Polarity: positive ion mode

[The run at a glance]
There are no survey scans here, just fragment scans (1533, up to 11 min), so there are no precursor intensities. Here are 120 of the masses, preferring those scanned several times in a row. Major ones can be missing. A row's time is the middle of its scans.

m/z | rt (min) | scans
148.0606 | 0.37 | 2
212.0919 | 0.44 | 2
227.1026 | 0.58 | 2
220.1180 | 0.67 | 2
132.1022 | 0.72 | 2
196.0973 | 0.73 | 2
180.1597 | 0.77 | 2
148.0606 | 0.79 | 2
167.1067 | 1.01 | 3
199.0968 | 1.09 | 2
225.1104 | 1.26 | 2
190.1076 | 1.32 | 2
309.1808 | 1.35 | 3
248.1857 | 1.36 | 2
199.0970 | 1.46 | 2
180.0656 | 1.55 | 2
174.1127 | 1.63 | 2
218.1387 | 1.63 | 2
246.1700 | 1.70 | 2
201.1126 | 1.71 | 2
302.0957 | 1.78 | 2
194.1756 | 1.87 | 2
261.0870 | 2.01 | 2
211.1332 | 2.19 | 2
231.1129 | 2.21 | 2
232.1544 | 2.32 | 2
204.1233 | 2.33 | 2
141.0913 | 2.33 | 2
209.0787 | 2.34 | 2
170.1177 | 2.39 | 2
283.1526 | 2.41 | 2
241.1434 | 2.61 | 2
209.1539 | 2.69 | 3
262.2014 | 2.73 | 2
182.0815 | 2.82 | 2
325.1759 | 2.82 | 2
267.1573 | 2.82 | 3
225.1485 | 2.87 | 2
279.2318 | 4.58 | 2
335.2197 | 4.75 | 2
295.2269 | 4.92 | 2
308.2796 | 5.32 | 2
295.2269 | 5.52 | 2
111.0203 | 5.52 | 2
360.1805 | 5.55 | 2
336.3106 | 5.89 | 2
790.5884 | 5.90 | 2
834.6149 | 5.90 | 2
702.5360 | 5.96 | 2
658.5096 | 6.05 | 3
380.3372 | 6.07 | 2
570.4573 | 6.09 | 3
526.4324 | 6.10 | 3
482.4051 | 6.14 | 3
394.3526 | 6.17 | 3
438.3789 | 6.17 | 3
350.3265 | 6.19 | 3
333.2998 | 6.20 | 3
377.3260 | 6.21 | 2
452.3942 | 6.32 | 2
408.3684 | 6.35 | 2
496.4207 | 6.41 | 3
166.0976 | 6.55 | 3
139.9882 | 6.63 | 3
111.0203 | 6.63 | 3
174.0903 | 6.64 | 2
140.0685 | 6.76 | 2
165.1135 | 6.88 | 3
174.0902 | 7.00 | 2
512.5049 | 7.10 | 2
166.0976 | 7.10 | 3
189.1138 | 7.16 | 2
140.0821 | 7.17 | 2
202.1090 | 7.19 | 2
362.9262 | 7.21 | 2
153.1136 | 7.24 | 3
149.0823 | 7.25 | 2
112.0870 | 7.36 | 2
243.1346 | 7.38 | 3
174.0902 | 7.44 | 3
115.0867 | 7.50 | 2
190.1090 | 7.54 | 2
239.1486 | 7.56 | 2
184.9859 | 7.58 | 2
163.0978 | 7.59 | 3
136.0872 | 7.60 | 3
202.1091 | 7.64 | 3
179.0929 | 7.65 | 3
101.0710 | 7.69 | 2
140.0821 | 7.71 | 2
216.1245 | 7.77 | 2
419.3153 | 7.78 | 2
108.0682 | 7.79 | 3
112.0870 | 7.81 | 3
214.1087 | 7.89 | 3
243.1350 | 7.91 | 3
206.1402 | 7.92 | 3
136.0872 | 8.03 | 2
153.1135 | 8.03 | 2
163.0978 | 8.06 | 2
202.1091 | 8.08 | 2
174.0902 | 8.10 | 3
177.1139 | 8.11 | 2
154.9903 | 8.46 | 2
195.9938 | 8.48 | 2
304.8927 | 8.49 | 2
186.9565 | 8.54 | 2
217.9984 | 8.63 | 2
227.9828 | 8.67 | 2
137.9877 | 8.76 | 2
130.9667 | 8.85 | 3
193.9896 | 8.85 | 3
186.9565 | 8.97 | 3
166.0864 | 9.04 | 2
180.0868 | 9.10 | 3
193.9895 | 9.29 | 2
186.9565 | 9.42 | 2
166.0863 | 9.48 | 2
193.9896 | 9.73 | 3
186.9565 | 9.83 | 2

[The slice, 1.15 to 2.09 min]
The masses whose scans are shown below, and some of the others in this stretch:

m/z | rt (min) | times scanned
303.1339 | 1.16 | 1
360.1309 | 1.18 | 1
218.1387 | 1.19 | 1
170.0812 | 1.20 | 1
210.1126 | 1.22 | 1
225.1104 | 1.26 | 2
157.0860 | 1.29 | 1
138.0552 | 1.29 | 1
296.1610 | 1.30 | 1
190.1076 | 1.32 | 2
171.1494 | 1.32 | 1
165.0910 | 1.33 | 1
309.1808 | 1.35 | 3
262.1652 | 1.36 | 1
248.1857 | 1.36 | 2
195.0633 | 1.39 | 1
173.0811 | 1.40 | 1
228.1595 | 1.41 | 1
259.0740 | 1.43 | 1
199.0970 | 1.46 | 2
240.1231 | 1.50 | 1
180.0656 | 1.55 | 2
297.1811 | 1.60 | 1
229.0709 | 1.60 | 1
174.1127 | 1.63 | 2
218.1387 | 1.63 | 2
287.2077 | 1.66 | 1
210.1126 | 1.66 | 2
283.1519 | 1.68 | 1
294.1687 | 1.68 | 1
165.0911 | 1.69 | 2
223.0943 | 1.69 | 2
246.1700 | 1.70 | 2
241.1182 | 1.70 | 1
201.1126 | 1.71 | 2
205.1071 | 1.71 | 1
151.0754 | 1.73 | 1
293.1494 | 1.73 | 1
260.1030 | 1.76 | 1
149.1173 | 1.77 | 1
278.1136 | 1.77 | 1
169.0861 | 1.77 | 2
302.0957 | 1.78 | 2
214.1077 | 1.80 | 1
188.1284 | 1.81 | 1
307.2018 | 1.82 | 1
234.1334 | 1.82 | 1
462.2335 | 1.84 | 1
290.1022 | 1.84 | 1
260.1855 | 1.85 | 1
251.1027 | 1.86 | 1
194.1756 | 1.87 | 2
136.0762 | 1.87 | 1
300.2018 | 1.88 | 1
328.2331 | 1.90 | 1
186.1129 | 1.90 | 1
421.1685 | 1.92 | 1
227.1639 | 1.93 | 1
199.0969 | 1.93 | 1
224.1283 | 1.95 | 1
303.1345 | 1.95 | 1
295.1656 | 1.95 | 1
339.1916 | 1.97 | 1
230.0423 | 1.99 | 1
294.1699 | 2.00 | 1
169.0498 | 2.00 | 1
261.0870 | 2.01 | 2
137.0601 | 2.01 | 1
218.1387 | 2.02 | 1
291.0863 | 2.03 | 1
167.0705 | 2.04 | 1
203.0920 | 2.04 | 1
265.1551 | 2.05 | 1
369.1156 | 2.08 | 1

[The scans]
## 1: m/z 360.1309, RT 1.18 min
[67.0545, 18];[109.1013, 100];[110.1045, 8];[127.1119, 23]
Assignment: Small ions: 127.1119 C8H15O+, 109.1013 C8H13+, 67.0545 C5H7+.

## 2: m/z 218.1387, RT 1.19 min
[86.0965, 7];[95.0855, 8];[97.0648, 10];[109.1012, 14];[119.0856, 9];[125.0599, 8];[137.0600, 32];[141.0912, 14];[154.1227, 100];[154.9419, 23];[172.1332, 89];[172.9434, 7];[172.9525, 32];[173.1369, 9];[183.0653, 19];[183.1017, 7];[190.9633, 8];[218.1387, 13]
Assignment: Composition C10H20NO4+; not identified further. Class: Carboxylic acids and derivatives.
Peaks:
86.0965 C5H12N+ loss of C5H8O4
95.0855 C7H11+ loss of C3H9NO4
97.0648 C6H9O+ loss of C4H11NO3
109.1012 C8H13+ loss of C2H7NO4
119.0856 C9H11+
125.0599 C7H9O2+
137.0600 C8H9O2+
141.0912 C8H13O2+ loss of C2H7NO2
154.1227 C9H16NO+ loss of CH2O2 + H2O
172.1332 C9H18NO2+ loss of CH2O2
183.1017 C10H15O3+ loss of H2O + NH3
218.1387 C10H20NO4+ precursor

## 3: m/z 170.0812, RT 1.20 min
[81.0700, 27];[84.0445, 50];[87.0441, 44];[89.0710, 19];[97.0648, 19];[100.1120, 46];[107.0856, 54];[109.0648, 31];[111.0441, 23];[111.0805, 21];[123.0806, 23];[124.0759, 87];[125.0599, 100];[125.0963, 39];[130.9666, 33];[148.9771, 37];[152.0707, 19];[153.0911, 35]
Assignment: Composition C8H12NO3+; not identified further.
Peaks:
81.0700 C6H9+ loss of C2H3NO3
84.0445 C4H6NO+ loss of C4H6O2
87.0441 C4H7O2+ loss of C4H5NO
97.0648 C6H9O+ loss of C2H3NO2
109.0648 C7H9O+ loss of CH3NO2
111.0441 C6H7O2+ loss of C2H5NO
111.0805 C7H11O+ loss of CHNO2
124.0759 C7H10NO+ loss of CH2O2
125.0599 C7H9O2+ loss of CH3NO
152.0707 C8H10NO2+ loss of H2O

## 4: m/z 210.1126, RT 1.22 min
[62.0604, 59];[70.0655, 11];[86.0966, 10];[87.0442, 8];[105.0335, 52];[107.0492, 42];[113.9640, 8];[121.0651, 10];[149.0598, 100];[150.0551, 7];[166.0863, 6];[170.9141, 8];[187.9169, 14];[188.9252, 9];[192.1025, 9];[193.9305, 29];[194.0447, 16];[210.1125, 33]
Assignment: Composition C11H16NO3+; not identified further.
Peaks:
62.0604 C2H8NO+ loss of C9H8O2
70.0655 C4H8N+ loss of C7H8O3
86.0966 C5H12N+ loss of C6H4O3
87.0442 C4H7O2+ loss of C7H9NO
105.0335 C7H5O+ loss of C4H11NO2
107.0492 C7H7O+ loss of C4H9NO2
121.0651 C8H9O+ loss of C3H7NO2
149.0598 C9H9O2+ loss of C2H7NO
150.0551 C8H8NO2+ loss of C3H8O
166.0863 C9H12NO2+ loss of C2H4O
192.1025 C11H14NO2+ loss of H2O
210.1125 C11H16NO3+ precursor
Possible structures for C11H15NO3 [M+H]+ (probability):
NCCOC(=O)CCc1ccccc1O: 0.06
N-(2-hydroxyethyl)-3-(4-hydroxyphenyl)propanamide, O=C(CCc1ccc(O)cc1)NCCO: 0.05
N-(2-hydroxyethyl)-3-(2-hydroxyphenyl)propanamide, O=C(CCc1ccccc1O)NCCO: 0.04
something else: 0.85

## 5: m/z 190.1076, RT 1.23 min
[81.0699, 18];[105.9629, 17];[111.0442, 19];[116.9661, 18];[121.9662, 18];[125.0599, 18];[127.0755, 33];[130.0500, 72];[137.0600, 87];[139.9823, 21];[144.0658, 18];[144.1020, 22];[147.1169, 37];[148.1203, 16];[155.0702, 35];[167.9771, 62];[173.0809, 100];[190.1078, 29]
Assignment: Composition C8H16NO4+; not identified further.
Peaks:
81.0699 C6H9+ loss of C2H7NO4
111.0442 C6H7O2+
125.0599 C7H9O2+
127.0755 C7H11O2+ loss of CH5NO2
130.0500 C5H8NO3+ loss of C3H8O
137.0600 C8H9O2+ loss of 2 H2O + NH3
144.0658 C6H10NO3+ loss of C2H6O
144.1020 C7H14NO2+ loss of CH2O2
155.0702 C8H11O3+ loss of H2O + NH3
173.0809 C8H13O4+ loss of NH3
190.1078 C8H16NO4+ precursor
Possible structures for C8H12O4 [M+NH4]+ (probability):
CC1(O)CC2CC(=O)OC2C1O: 0.10
something else: 0.90

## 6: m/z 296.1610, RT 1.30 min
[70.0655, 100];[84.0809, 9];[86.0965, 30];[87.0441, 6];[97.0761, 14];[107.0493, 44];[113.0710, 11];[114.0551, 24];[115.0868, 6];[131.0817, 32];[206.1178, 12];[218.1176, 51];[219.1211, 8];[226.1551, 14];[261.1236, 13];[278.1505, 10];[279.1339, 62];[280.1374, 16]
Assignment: Composition C14H22N3O4+; not identified further.
Peaks:
70.0655 C4H8N+
84.0809 C5H10N+
86.0965 C5H12N+
87.0441 C4H7O2+
97.0761 C5H9N2+ loss of C9H13NO4
107.0493 C7H7O+ loss of C7H15N3O3
113.0710 C5H9N2O+ loss of C9H13NO3
114.0551 C5H8NO2+ loss of C9H14N2O2
115.0868 C5H11N2O+ loss of C9H11NO3
131.0817 C5H11N2O2+ loss of C9H11NO2
206.1178 C12H16NO2+ loss of C2H6N2O2
218.1176 C13H16NO2+ loss of CH6N2O2
226.1551 C11H20N3O2+ loss of C3H2O2
261.1236 C14H17N2O3+ loss of H2O + NH3
278.1505 C14H20N3O3+ loss of H2O
279.1339 C14H19N2O4+ loss of NH3

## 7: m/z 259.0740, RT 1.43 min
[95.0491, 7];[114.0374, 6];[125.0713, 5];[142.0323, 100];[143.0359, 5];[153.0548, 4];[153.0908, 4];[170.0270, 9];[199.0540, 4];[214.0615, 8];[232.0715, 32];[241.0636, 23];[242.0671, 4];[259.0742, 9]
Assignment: Likely formula C10H14N2O4S ([M+H]+, ion C10H15N2O4S+).
Peaks:
95.0491 C6H7O+ loss of C4H8N2O3S
114.0374 C5H8NS+ loss of C5H7NO4
125.0713 C6H9N2O+ loss of C4H6O3S
142.0323 C6H8NOS+ loss of C4H7NO3
153.0548 C8H9O3+ loss of C2H6N2OS
153.0908 C9H13O2+ loss of CH2N2O2S
170.0270 C7H8NO2S+ loss of C3H7NO2
199.0540 C8H11N2O2S+ loss of C2H4O2
241.0636 C10H13N2O3S+ loss of H2O
259.0742 C10H15N2O4S+ precursor

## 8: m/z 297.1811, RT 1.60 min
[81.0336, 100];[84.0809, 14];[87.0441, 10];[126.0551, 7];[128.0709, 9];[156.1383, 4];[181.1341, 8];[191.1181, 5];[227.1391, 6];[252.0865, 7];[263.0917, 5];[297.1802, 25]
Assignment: Composition C15H25N2O4+; not identified further. Class: Carboxylic acids and derivatives.
Peaks:
81.0336 C5H5O+
84.0809 C5H10N+
87.0441 C4H7O2+
126.0551 C6H8NO2+ loss of C9H17NO2
128.0709 C6H10NO2+ loss of C9H15NO2
156.1383 C9H18NO+ loss of C6H7NO3
181.1341 C10H17N2O+ loss of C5H8O3
191.1181 C11H15N2O+ loss of C4H10O3
227.1391 C11H19N2O3+ loss of C4H6O
297.1802 C15H25N2O4+ precursor
Possible structures for C15H24N2O4 [M+H]+ (probability):
CCCC(=O)NC(CCCCNCc1ccco1)C(=O)O (in silico): 0.14
something else: 0.86

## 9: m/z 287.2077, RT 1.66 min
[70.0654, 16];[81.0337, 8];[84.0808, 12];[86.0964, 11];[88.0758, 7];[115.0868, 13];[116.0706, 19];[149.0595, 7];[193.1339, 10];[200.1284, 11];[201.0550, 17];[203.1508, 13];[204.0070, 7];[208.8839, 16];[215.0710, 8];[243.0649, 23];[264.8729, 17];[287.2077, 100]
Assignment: Best ion formula, uncertain: C13H27N4O3+. This spectrum alone may not be enough to confirm it.
Peaks:
70.0654 C4H8N+
81.0337 C5H5O+
84.0808 C5H10N+
86.0964 C5H12N+
88.0758 C4H10NO+ loss of C9H17N3O2
115.0868 C5H11N2O+ loss of C8H16N2O2
116.0706 C5H10NO2+ loss of C8H17N3O
149.0595 C9H9O2+
193.1339 C11H17N2O+
200.1284 C10H18NO3+ loss of C3H9N3
203.1508 C8H19N4O2+ loss of C5H8O
287.2077 C13H27N4O3+ precursor

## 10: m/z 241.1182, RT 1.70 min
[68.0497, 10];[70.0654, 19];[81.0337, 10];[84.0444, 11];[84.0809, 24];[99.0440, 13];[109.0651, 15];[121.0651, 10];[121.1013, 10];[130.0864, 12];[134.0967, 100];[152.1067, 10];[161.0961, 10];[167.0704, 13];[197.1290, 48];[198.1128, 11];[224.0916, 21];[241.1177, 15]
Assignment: Composition C11H17N2O4+; not identified further.
Peaks:
68.0497 C4H6N+ loss of C7H11NO4
70.0654 C4H8N+ loss of C7H9NO4
81.0337 C5H5O+ loss of C6H12N2O3
84.0444 C4H6NO+ loss of C7H11NO3
84.0809 C5H10N+ loss of C6H7NO4
99.0440 C5H7O2+ loss of C6H10N2O2
109.0651 C7H9O+ loss of C4H8N2O3
121.0651 C8H9O+ loss of C3H8N2O3
121.1013 C9H13+ loss of C2H4N2O4
130.0864 C6H12NO2+ loss of C5H5NO2
134.0967 C9H12N+ loss of C2H5NO4
152.1067 C9H14NO+ loss of C2H3NO3
167.0704 C9H11O3+ loss of C2H6N2O
197.1290 C10H17N2O2+ loss of CO2
198.1128 C10H16NO3+ loss of HNCO
224.0916 C11H14NO4+ loss of NH3
241.1177 C11H17N2O4+ precursor
Possible structures for C11H16N2O4 [M+H]+ (probability):
CC=CC=CC(=O)NC(CCC(N)=O)C(=O)O: 0.29
something else: 0.71

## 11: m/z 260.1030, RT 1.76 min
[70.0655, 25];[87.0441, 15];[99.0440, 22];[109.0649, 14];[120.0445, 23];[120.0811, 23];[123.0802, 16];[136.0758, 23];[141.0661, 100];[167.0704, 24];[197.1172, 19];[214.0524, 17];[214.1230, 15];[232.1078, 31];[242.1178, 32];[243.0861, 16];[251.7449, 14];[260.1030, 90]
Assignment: Likely formula C13H13N3O3 ([M+H]+, ion C13H14N3O3+).
Peaks:
70.0655 C4H8N+ loss of C9H6N2O3
87.0441 C4H7O2+ loss of C9H7N3O
99.0440 C5H7O2+ loss of C8H7N3O
109.0649 C7H9O+ loss of C6H5N3O2
120.0445 C7H6NO+ loss of C6H8N2O2
120.0811 C8H10N+ loss of C5H4N2O3
123.0802 C8H11O+ loss of C5H3N3O2
136.0758 C8H10NO+ loss of C5H4N2O2
141.0661 C6H9N2O2+ loss of C7H5NO
167.0704 C9H11O3+ loss of C4H3N3
232.1078 C12H14N3O2+ loss of CO
260.1030 C13H14N3O3+ precursor
Possible structures for C13H13N3O3 [M+H]+ (probability):
Bemoradan, CC1CC(=O)NN=C1c1ccc2c(c1)OCC(=O)N2: 0.34
something else: 0.66

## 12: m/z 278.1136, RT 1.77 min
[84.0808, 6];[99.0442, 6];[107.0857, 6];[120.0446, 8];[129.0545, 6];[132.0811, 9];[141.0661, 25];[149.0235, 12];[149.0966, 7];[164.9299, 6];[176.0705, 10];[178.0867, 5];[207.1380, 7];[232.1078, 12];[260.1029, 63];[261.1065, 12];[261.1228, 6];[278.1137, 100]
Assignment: Composition C13H16N3O4+; not identified further.
Peaks:
84.0808 C5H10N+ loss of C8H6N2O4
99.0442 C5H7O2+ loss of C8H9N3O2
107.0857 C8H11+ loss of C5H5N3O4
120.0446 C7H6NO+ loss of C6H10N2O3
129.0545 C6H9O3+ loss of C7H7N3O
132.0811 C9H10N+ loss of C4H6N2O4
141.0661 C6H9N2O2+ loss of C7H7NO2
149.0235 C8H5O3+ loss of C5H11N3O
149.0966 C10H13O+ loss of C3H3N3O3
176.0705 C10H10NO2+ loss of C3H6N2O2
178.0867 C10H12NO2+ loss of C3H4N2O2
232.1078 C12H14N3O2+ loss of CH2O2
260.1029 C13H14N3O3+ loss of H2O
278.1137 C13H16N3O4+ precursor

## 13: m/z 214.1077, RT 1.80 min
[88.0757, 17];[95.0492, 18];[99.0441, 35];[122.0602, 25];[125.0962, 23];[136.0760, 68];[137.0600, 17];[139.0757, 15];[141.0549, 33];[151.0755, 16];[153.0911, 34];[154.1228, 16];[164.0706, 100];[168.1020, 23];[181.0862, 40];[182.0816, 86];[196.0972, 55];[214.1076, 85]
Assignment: Composition C10H16NO4+; not identified further.
Peaks:
88.0757 C4H10NO+ loss of C6H6O3
95.0492 C6H7O+ loss of C4H9NO3
99.0441 C5H7O2+ loss of C5H9NO2
122.0602 C7H8NO+ loss of C3H8O3
125.0962 C8H13O+ loss of C2H3NO3
136.0760 C8H10NO+ loss of C2H6O3
137.0600 C8H9O2+ loss of C2H7NO2
139.0757 C8H11O2+ loss of C2H5NO2
141.0549 C7H9O3+ loss of C3H7NO
151.0755 C9H11O2+ loss of CH5NO2
153.0911 C9H13O2+ loss of CH3NO2
164.0706 C9H10NO2+
168.1020 C9H14NO2+ loss of CH2O2
182.0816 C9H12NO3+ loss of CH4O
196.0972 C10H14NO3+ loss of H2O
214.1076 C10H16NO4+ precursor

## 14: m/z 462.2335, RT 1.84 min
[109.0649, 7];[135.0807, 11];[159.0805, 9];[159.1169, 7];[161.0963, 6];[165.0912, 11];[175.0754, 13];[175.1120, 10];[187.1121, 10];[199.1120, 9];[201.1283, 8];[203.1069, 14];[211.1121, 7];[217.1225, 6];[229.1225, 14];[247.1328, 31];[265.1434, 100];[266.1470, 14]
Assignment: Likely formula C21H32O10 ([M+NH4]+, ion C21H36NO10+). Class: Prenol lipids.
Peaks:
109.0649 C7H9O+
135.0807 C9H11O+
159.0805 C11H11O+
159.1169 C12H15+
161.0963 C11H13O+
165.0912 C10H13O2+
175.0754 C11H11O2+
175.1120 C12H15O+
187.1121 C13H15O+
199.1120 C14H15O+
201.1283 C14H17O+
203.1069 C13H15O2+
211.1121 C15H15O+
217.1225 C14H17O2+
229.1225 C15H17O2+
247.1328 C15H19O3+
265.1434 C15H21O4+ loss of C6H15NO6
Possible structures for C21H32O10 [M+NH4]+ (probability):
dihydrophaseic acid 4-O-glucoside, CC(C=CC1(O)C2(C)COC1(C)CC(OC1OC(CO)C(O)C(O)C1O)C2)=CC(=O)O: 0.27
CC1C2(OC3OC(CO)C(O)C(O)C3O)CC34CC(=O)OC3(CC(O)C4C)C1(C)CO2: 0.05
something else: 0.68

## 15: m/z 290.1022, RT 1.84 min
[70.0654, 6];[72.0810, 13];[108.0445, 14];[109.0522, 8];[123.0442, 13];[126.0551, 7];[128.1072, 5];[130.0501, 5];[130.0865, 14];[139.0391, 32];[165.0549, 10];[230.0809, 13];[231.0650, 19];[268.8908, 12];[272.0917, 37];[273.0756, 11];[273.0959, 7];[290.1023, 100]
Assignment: Composition C15H16NO5+; not identified further.
Peaks:
70.0654 C4H8N+
72.0810 C4H10N+
108.0445 C6H6NO+ loss of C9H10O4
109.0522 C6H7NO+•
123.0442 C7H7O2+ loss of C8H9NO3
126.0551 C6H8NO2+ loss of C9H8O3
130.0501 C5H8NO3+ loss of C10H8O2
139.0391 C7H7O3+ loss of C8H9NO2
165.0549 C9H9O3+ loss of C6H7NO2
230.0809 C13H12NO3+ loss of C2H4O2
231.0650 C13H11O4+ loss of C2H5NO
272.0917 C15H14NO4+ loss of H2O
273.0756 C15H13O5+ loss of NH3
290.1023 C15H16NO5+ precursor

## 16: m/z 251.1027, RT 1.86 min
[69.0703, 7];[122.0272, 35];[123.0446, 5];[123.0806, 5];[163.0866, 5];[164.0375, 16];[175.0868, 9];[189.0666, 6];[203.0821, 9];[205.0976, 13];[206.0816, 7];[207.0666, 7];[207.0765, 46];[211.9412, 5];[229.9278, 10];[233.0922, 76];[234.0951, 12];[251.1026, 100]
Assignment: Composition C12H15N2O4+; not identified further.
Peaks:
69.0703 C5H9+ loss of C7H6N2O4
123.0446 C7H7O2+ loss of C5H8N2O2
123.0806 C8H11O+ loss of C4H4N2O3
163.0866 C9H11N2O+ loss of C3H4O3
175.0868 C10H11N2O+ loss of C2H4O3
189.0666 C10H9N2O2+ loss of C2H6O2
203.0821 C11H11N2O2+ loss of CH4O2
205.0976 C11H13N2O2+ loss of CH2O2
206.0816 C11H12NO3+ loss of CH3NO
207.0765 C10H11N2O3+ loss of C2H4O
233.0922 C12H13N2O3+ loss of H2O
251.1026 C12H15N2O4+ precursor

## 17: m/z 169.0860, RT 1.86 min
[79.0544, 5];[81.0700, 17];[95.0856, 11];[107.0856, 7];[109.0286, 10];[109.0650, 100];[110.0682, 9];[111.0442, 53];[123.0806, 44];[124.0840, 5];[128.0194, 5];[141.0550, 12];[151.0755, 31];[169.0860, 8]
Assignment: Composition C9H13O3+; not identified further.
Peaks:
79.0544 C6H7+ loss of C3H6O3
81.0700 C6H9+ loss of C3H4O3
95.0856 C7H11+ loss of C2H2O3
107.0856 C8H11+ loss of CH2O3
109.0286 C6H5O2+ loss of C3H8O
109.0650 C7H9O+ loss of C2H4O2
111.0442 C6H7O2+ loss of C3H6O
123.0806 C8H11O+ loss of CH2O2
141.0550 C7H9O3+ loss of C2H4
151.0755 C9H11O2+ loss of H2O
169.0860 C9H13O3+ precursor

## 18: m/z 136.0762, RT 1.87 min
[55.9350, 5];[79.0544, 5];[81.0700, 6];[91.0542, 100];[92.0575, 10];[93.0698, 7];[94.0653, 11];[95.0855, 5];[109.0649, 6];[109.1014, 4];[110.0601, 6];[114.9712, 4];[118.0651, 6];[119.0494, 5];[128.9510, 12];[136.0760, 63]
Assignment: Composition C8H10NO+; not identified further.
Peaks:
79.0544 C6H7+ loss of C2H3NO
81.0700 C6H9+ loss of C2HNO
91.0542 C7H7+ loss of CH3NO
93.0698 C7H9+ loss of HNCO
94.0653 C6H8N+ loss of C2H2O
109.0649 C7H9O+ loss of HCN
110.0601 C6H8NO+ loss of C2H2
118.0651 C8H8N+ loss of H2O
119.0494 C8H7O+ loss of NH3
136.0760 C8H10NO+ precursor

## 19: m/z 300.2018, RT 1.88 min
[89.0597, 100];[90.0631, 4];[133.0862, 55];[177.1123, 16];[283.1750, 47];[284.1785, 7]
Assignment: Best structure, with high confidence: Hexaethylene glycol, OCCOCCOCCOCCOCCOCCO (C12H26O7, [M+NH4]+). Class: Organooxygen compounds.
Peaks:
89.0597 C4H9O2+
133.0862 C6H13O3+
283.1750 C12H27O7+ loss of NH3
Possible structures for C12H26O7 [M+NH4]+ (probability):
Hexaethylene glycol, OCCOCCOCCOCCOCCOCCO: 0.94
something else: 0.06

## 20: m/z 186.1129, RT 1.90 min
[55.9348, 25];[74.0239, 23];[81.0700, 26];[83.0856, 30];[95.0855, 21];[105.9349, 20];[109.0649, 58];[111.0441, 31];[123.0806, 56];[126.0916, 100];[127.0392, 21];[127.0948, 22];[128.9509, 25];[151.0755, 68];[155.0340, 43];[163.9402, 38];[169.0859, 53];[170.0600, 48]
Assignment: Composition C9H16NO3+; not identified further.
Peaks:
74.0239 C2H4NO2+ loss of C7H12O
81.0700 C6H9+ loss of C3H7NO3
83.0856 C6H11+ loss of C3H5NO3
95.0855 C7H11+ loss of C2H5NO3
109.0649 C7H9O+ loss of C2H7NO2
111.0441 C6H7O2+ loss of C3H9NO
123.0806 C8H11O+ loss of CH5NO2
126.0916 C7H12NO+ loss of C2H4O2
127.0392 C6H7O3+ loss of C3H9N
151.0755 C9H11O2+ loss of H2O + NH3
169.0859 C9H13O3+ loss of NH3

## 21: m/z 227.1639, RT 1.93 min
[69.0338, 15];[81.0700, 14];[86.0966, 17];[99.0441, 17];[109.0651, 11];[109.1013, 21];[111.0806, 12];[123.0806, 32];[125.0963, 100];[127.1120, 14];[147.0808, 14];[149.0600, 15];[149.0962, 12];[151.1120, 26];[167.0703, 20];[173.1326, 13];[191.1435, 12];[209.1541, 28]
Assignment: Precursor ion composition C13H23O3+; no structure assigned.
Peaks:
69.0338 C4H5O+ loss of C9H18O2
81.0700 C6H9+ loss of C7H14O3
99.0441 C5H7O2+ loss of C8H16O
109.0651 C7H9O+ loss of C6H14O2
109.1013 C8H13+ loss of C5H10O3
111.0806 C7H11O+ loss of C6H12O2
123.0806 C8H11O+ loss of C5H12O2
125.0963 C8H13O+ loss of C5H10O2
127.1120 C8H15O+ loss of C5H8O2
147.0808 C10H11O+
149.0962 C10H13O+
151.1120 C10H15O+ loss of C3H8O2
173.1326 C13H17+ loss of 3 H2O
191.1435 C13H19O+ loss of 2 H2O
209.1541 C13H21O2+ loss of H2O

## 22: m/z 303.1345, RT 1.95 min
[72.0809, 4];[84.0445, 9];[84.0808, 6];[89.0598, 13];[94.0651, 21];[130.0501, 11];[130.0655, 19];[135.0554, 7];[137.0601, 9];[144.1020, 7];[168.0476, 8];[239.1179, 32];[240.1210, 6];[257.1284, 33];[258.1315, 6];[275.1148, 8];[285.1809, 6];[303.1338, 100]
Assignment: Formula C16H18N2O4 ([M+H]+), rings plus double bonds: 9. No structure assigned.
Peaks:
72.0809 C4H10N+
84.0445 C4H6NO+
84.0808 C5H10N+
94.0651 C6H8N+
130.0501 C5H8NO3+ loss of C11H11NO
130.0655 C9H8N+ loss of C7H11NO4
135.0554 C7H7N2O+ loss of C9H12O3
137.0601 C8H9O2+ loss of C8H10N2O2
144.1020 C7H14NO2+ loss of C9H5NO2
239.1179 C15H15N2O+ loss of CH2O2 + H2O
257.1284 C15H17N2O2+ loss of CH2O2
275.1148 C15H17NO4+•
303.1338 C16H19N2O4+ precursor

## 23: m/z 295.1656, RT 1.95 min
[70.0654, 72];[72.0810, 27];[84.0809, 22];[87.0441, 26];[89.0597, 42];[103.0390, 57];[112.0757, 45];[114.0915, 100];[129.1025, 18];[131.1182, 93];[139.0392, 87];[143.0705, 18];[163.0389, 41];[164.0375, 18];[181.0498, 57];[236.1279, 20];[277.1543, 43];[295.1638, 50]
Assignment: Best ion formula, uncertain: C15H23N2O4+.
Peaks:
70.0654 C4H8N+
72.0810 C4H10N+
84.0809 C5H10N+
87.0441 C4H7O2+
103.0390 C4H7O3+ loss of C11H16N2O
112.0757 C6H10NO+ loss of C9H13NO3
114.0915 C6H12NO+ loss of C9H11NO3
129.1025 C6H13N2O+ loss of C9H10O3
131.1182 C6H15N2O+ loss of C9H8O3
139.0392 C7H7O3+ loss of C8H16N2O
143.0705 C7H11O3+ loss of C8H12N2O
163.0389 C9H7O3+ loss of C6H16N2O
181.0498 C9H9O4+ loss of C6H14N2
236.1279 C13H18NO3+ loss of C2H5NO
277.1543 C15H21N2O3+ loss of H2O
295.1638 C15H23N2O4+ precursor

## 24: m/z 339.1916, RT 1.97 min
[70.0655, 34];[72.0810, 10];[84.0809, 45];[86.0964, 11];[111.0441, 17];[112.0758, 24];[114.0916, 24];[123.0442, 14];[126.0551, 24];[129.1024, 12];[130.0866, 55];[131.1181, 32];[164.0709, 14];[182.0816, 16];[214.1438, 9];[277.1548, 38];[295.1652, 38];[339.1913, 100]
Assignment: Likely formula C17H26N2O5 ([M+H]+, ion C17H27N2O5+).
Peaks:
70.0655 C4H8N+
72.0810 C4H10N+
84.0809 C5H10N+
86.0964 C5H12N+
111.0441 C6H7O2+
112.0758 C6H10NO+
114.0916 C6H12NO+
123.0442 C7H7O2+
126.0551 C6H8NO2+
129.1024 C6H13N2O+
130.0866 C6H12NO2+
131.1181 C6H15N2O+
164.0709 C9H10NO2+ loss of C8H17NO3
182.0816 C9H12NO3+ loss of C8H15NO2
214.1438 C11H20NO3+ loss of C6H7NO2
277.1548 C15H21N2O3+ loss of C2H6O2
295.1652 C15H23N2O4+ loss of C2H4O
339.1913 C17H27N2O5+ precursor

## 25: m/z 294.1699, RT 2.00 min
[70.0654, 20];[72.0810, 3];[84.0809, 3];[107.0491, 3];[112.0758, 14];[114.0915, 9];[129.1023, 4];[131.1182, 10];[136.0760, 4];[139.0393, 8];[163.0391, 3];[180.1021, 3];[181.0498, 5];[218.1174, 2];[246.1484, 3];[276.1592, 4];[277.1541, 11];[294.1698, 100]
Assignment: Composition C16H24NO4+; not identified further.
Peaks:
70.0654 C4H8N+
72.0810 C4H10N+
84.0809 C5H10N+
107.0491 C7H7O+ loss of C9H17NO3
112.0758 C6H10NO+ loss of C10H14O3
114.0915 C6H12NO+ loss of C10H12O3
136.0760 C8H10NO+ loss of C8H14O3
139.0393 C7H7O3+ loss of C9H17NO
163.0391 C9H7O3+ loss of C7H17NO
180.1021 C10H14NO2+ loss of C6H10O2
181.0498 C9H9O4+ loss of C7H15N
218.1174 C13H16NO2+ loss of C3H8O2
246.1484 C15H20NO2+ loss of CH4O2
276.1592 C16H22NO3+ loss of H2O
294.1698 C16H24NO4+ precursor

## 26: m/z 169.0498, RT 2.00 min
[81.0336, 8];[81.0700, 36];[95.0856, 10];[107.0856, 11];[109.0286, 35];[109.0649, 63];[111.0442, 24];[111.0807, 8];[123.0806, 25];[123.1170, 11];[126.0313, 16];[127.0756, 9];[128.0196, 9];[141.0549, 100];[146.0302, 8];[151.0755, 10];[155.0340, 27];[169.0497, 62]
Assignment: Likely formula C8H8O4 ([M+H]+, ion C8H9O4+).
Peaks:
81.0336 C5H5O+ loss of C3H4O3
81.0700 C6H9+ loss of C2O4
109.0286 C6H5O2+ loss of C2H4O2
111.0442 C6H7O2+ loss of C2H2O2
126.0313 C6H6O3+•
141.0549 C7H9O3+ loss of CO
155.0340 C7H7O4+ loss of CH2
169.0497 C8H9O4+ precursor
Possible structures for C8H8O4 [M+H]+ (probability):
2,6-Dimethoxyquinone, COC1=CC(=O)C=C(OC)C1=O: 0.25
2,5-Dimethoxy-1,4-benzoquinone, COC1=CC(=O)C(OC)=CC1=O: 0.19
2,3-Dimethoxy-1,4-benzoquinone, COC1=C(OC)C(=O)C=CC1=O: 0.07
4,5-dimethoxycyclohexa-3,5-diene-1,2-dione, COC1=CC(=O)C(=O)C=C1OC: 0.04
3,5-dimethoxycyclohexa-3,5-diene-1,2-dione, COC1=CC(=O)C(=O)C(OC)=C1: 0.03
something else: 0.42

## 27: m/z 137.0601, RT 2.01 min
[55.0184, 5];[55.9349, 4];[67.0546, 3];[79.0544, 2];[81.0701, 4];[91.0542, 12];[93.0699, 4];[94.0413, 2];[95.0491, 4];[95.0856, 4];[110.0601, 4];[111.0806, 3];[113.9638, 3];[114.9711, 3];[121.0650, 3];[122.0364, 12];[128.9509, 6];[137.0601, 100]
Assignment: Composition C8H9O2+; not identified further.
Peaks:
55.0184 C3H3O+ loss of C5H6O
67.0546 C5H7+ loss of C3H2O2
79.0544 C6H7+ loss of C2H2O2
81.0701 C6H9+ loss of C2O2
91.0542 C7H7+ loss of CH2O2
93.0699 C7H9+ loss of CO2
94.0413 C6H6O+•
95.0491 C6H7O+ loss of C2H2O
122.0364 C7H6O2+•
137.0601 C8H9O2+ precursor

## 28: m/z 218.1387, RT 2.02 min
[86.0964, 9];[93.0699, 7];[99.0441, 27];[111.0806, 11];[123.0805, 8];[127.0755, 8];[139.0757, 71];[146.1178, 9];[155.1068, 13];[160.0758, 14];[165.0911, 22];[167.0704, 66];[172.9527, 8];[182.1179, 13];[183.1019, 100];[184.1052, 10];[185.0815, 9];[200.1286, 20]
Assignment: Composition C10H20NO4+; not identified further.
Peaks:
93.0699 C7H9+
99.0441 C5H7O2+ loss of C5H13NO2
111.0806 C7H11O+ loss of C3H9NO3
123.0805 C8H11O+
127.0755 C7H11O2+ loss of C3H9NO2
139.0757 C8H11O2+
155.1068 C9H15O2+ loss of CH5NO2
165.0911 C10H13O2+ loss of 2 H2O + NH3
182.1179 C10H16NO2+ loss of 2 H2O
183.1019 C10H15O3+ loss of H2O + NH3
200.1286 C10H18NO3+ loss of H2O

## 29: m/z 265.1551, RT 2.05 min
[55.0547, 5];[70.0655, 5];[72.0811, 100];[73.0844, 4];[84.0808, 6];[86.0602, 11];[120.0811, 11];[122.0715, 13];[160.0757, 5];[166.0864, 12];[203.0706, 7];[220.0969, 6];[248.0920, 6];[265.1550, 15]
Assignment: Formula C14H20N2O3, ion [M+H]+. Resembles Valylphenylalanine (CC(C)C(N)C(=O)NC(Cc1ccccc1)C(=O)O) but not peak for peak; possibly an isomer. Class: Organic acids and derivatives > Carboxylic acids and derivatives.
Peaks:
55.0547 C4H7+
70.0655 C4H8N+ loss of C10H13NO3
72.0811 C4H10N+ loss of C10H11NO3
84.0808 C5H10N+ loss of C9H11NO3
120.0811 C8H10N+ loss of C6H11NO3
166.0864 C9H12NO2+ loss of C5H9NO
265.1550 C14H21N2O3+ precursor

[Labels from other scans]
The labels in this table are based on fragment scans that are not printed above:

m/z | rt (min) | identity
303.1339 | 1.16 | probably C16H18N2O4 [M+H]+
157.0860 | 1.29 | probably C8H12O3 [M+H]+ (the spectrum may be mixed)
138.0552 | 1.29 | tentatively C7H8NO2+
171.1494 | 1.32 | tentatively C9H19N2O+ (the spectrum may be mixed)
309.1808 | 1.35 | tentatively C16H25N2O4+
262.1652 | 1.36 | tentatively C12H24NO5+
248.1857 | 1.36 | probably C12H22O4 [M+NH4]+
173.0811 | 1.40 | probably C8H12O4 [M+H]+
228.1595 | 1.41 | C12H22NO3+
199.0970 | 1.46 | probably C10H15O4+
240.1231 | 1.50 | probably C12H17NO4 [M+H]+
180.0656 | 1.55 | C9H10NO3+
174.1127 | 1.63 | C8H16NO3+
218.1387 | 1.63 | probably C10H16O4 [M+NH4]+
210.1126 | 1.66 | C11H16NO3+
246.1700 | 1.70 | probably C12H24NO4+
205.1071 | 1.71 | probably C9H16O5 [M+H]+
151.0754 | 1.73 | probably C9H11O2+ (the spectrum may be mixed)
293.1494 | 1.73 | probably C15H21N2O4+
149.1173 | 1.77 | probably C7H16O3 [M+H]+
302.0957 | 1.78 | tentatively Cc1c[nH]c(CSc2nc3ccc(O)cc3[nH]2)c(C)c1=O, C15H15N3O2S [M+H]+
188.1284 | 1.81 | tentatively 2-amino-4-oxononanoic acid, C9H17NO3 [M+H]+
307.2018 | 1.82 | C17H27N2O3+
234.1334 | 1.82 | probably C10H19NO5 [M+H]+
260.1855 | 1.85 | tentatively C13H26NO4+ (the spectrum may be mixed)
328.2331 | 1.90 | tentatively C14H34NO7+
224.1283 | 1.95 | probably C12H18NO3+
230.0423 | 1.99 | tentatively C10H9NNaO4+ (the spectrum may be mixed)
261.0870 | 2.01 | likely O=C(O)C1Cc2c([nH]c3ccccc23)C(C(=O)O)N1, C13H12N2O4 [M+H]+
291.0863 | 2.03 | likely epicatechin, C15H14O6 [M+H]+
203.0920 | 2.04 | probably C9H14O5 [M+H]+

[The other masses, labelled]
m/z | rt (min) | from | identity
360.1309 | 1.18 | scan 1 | unknown
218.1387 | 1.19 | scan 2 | C10H20NO4+
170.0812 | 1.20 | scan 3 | C8H12NO3+
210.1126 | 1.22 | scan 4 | C11H16NO3+
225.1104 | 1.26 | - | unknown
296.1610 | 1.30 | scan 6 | C14H22N3O4+
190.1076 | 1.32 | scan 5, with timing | probably [M+NH4]+ of the molecule that gives 173.0811 (C8H12O4)
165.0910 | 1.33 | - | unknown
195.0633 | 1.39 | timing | probably [M+Na]+ of the molecule that gives 173.0811 (C8H12O4)
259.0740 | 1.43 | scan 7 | probably C10H14N2O4S [M+H]+
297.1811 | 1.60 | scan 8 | C15H25N2O4+
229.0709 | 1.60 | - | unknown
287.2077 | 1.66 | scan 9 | tentatively C13H27N4O3+
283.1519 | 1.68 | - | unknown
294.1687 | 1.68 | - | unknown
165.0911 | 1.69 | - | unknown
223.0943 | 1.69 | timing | probably [M+Na]+ of the molecule that gives 218.1387 (C10H16O4)
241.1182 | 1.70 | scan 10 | C11H17N2O4+
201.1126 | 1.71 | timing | probably [M+H]+ of the molecule that gives 218.1387 (C10H16O4)
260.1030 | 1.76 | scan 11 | probably C13H13N3O3 [M+H]+
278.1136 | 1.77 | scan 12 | C13H16N3O4+
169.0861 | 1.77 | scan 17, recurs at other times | C9H13O3+ (perhaps background, or a peak's tail)
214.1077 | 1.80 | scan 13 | C10H16NO4+
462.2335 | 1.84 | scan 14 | probably C21H32O10 [M+NH4]+
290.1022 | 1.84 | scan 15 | C15H16NO5+
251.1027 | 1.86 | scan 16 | C12H15N2O4+
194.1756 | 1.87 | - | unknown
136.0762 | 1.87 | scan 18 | C8H10NO+
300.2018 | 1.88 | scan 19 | Hexaethylene glycol, C12H26O7 [M+NH4]+, usually a lab contaminant
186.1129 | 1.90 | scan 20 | C9H16NO3+
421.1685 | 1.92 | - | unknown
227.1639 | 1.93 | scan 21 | C13H23O3+
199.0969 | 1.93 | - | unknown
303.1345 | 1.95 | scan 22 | probably C16H18N2O4 [M+H]+
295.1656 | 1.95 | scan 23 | tentatively C15H23N2O4+
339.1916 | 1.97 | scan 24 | probably C17H26N2O5 [M+H]+
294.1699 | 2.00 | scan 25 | C16H24NO4+
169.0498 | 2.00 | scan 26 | probably C8H8O4 [M+H]+
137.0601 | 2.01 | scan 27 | C8H9O2+
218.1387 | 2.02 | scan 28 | C10H20NO4+
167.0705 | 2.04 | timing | probably [M+H-2H2O]+ of the molecule that gives 203.0920 (C9H14O5)
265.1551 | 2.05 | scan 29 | tentatively Valylphenylalanine or an isomer, C14H20N2O3 [M+H]+
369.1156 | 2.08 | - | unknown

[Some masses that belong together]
- At 1.40 min, 3 masses probably come from one molecule, C8H12O4: 173.0811 [M+H]+, 195.0633 [M+Na]+ and 190.1076 [M+NH4]+.
- At 1.63 min, 3 masses probably come from one molecule, C10H16O4: 218.1387 [M+NH4]+, 201.1126 [M+H]+ and 223.0943 [M+Na]+.
- At 2.04 min, 2 masses probably come from one molecule, C9H14O5: 203.0920 [M+H]+ and 167.0705 [M+H-2H2O]+.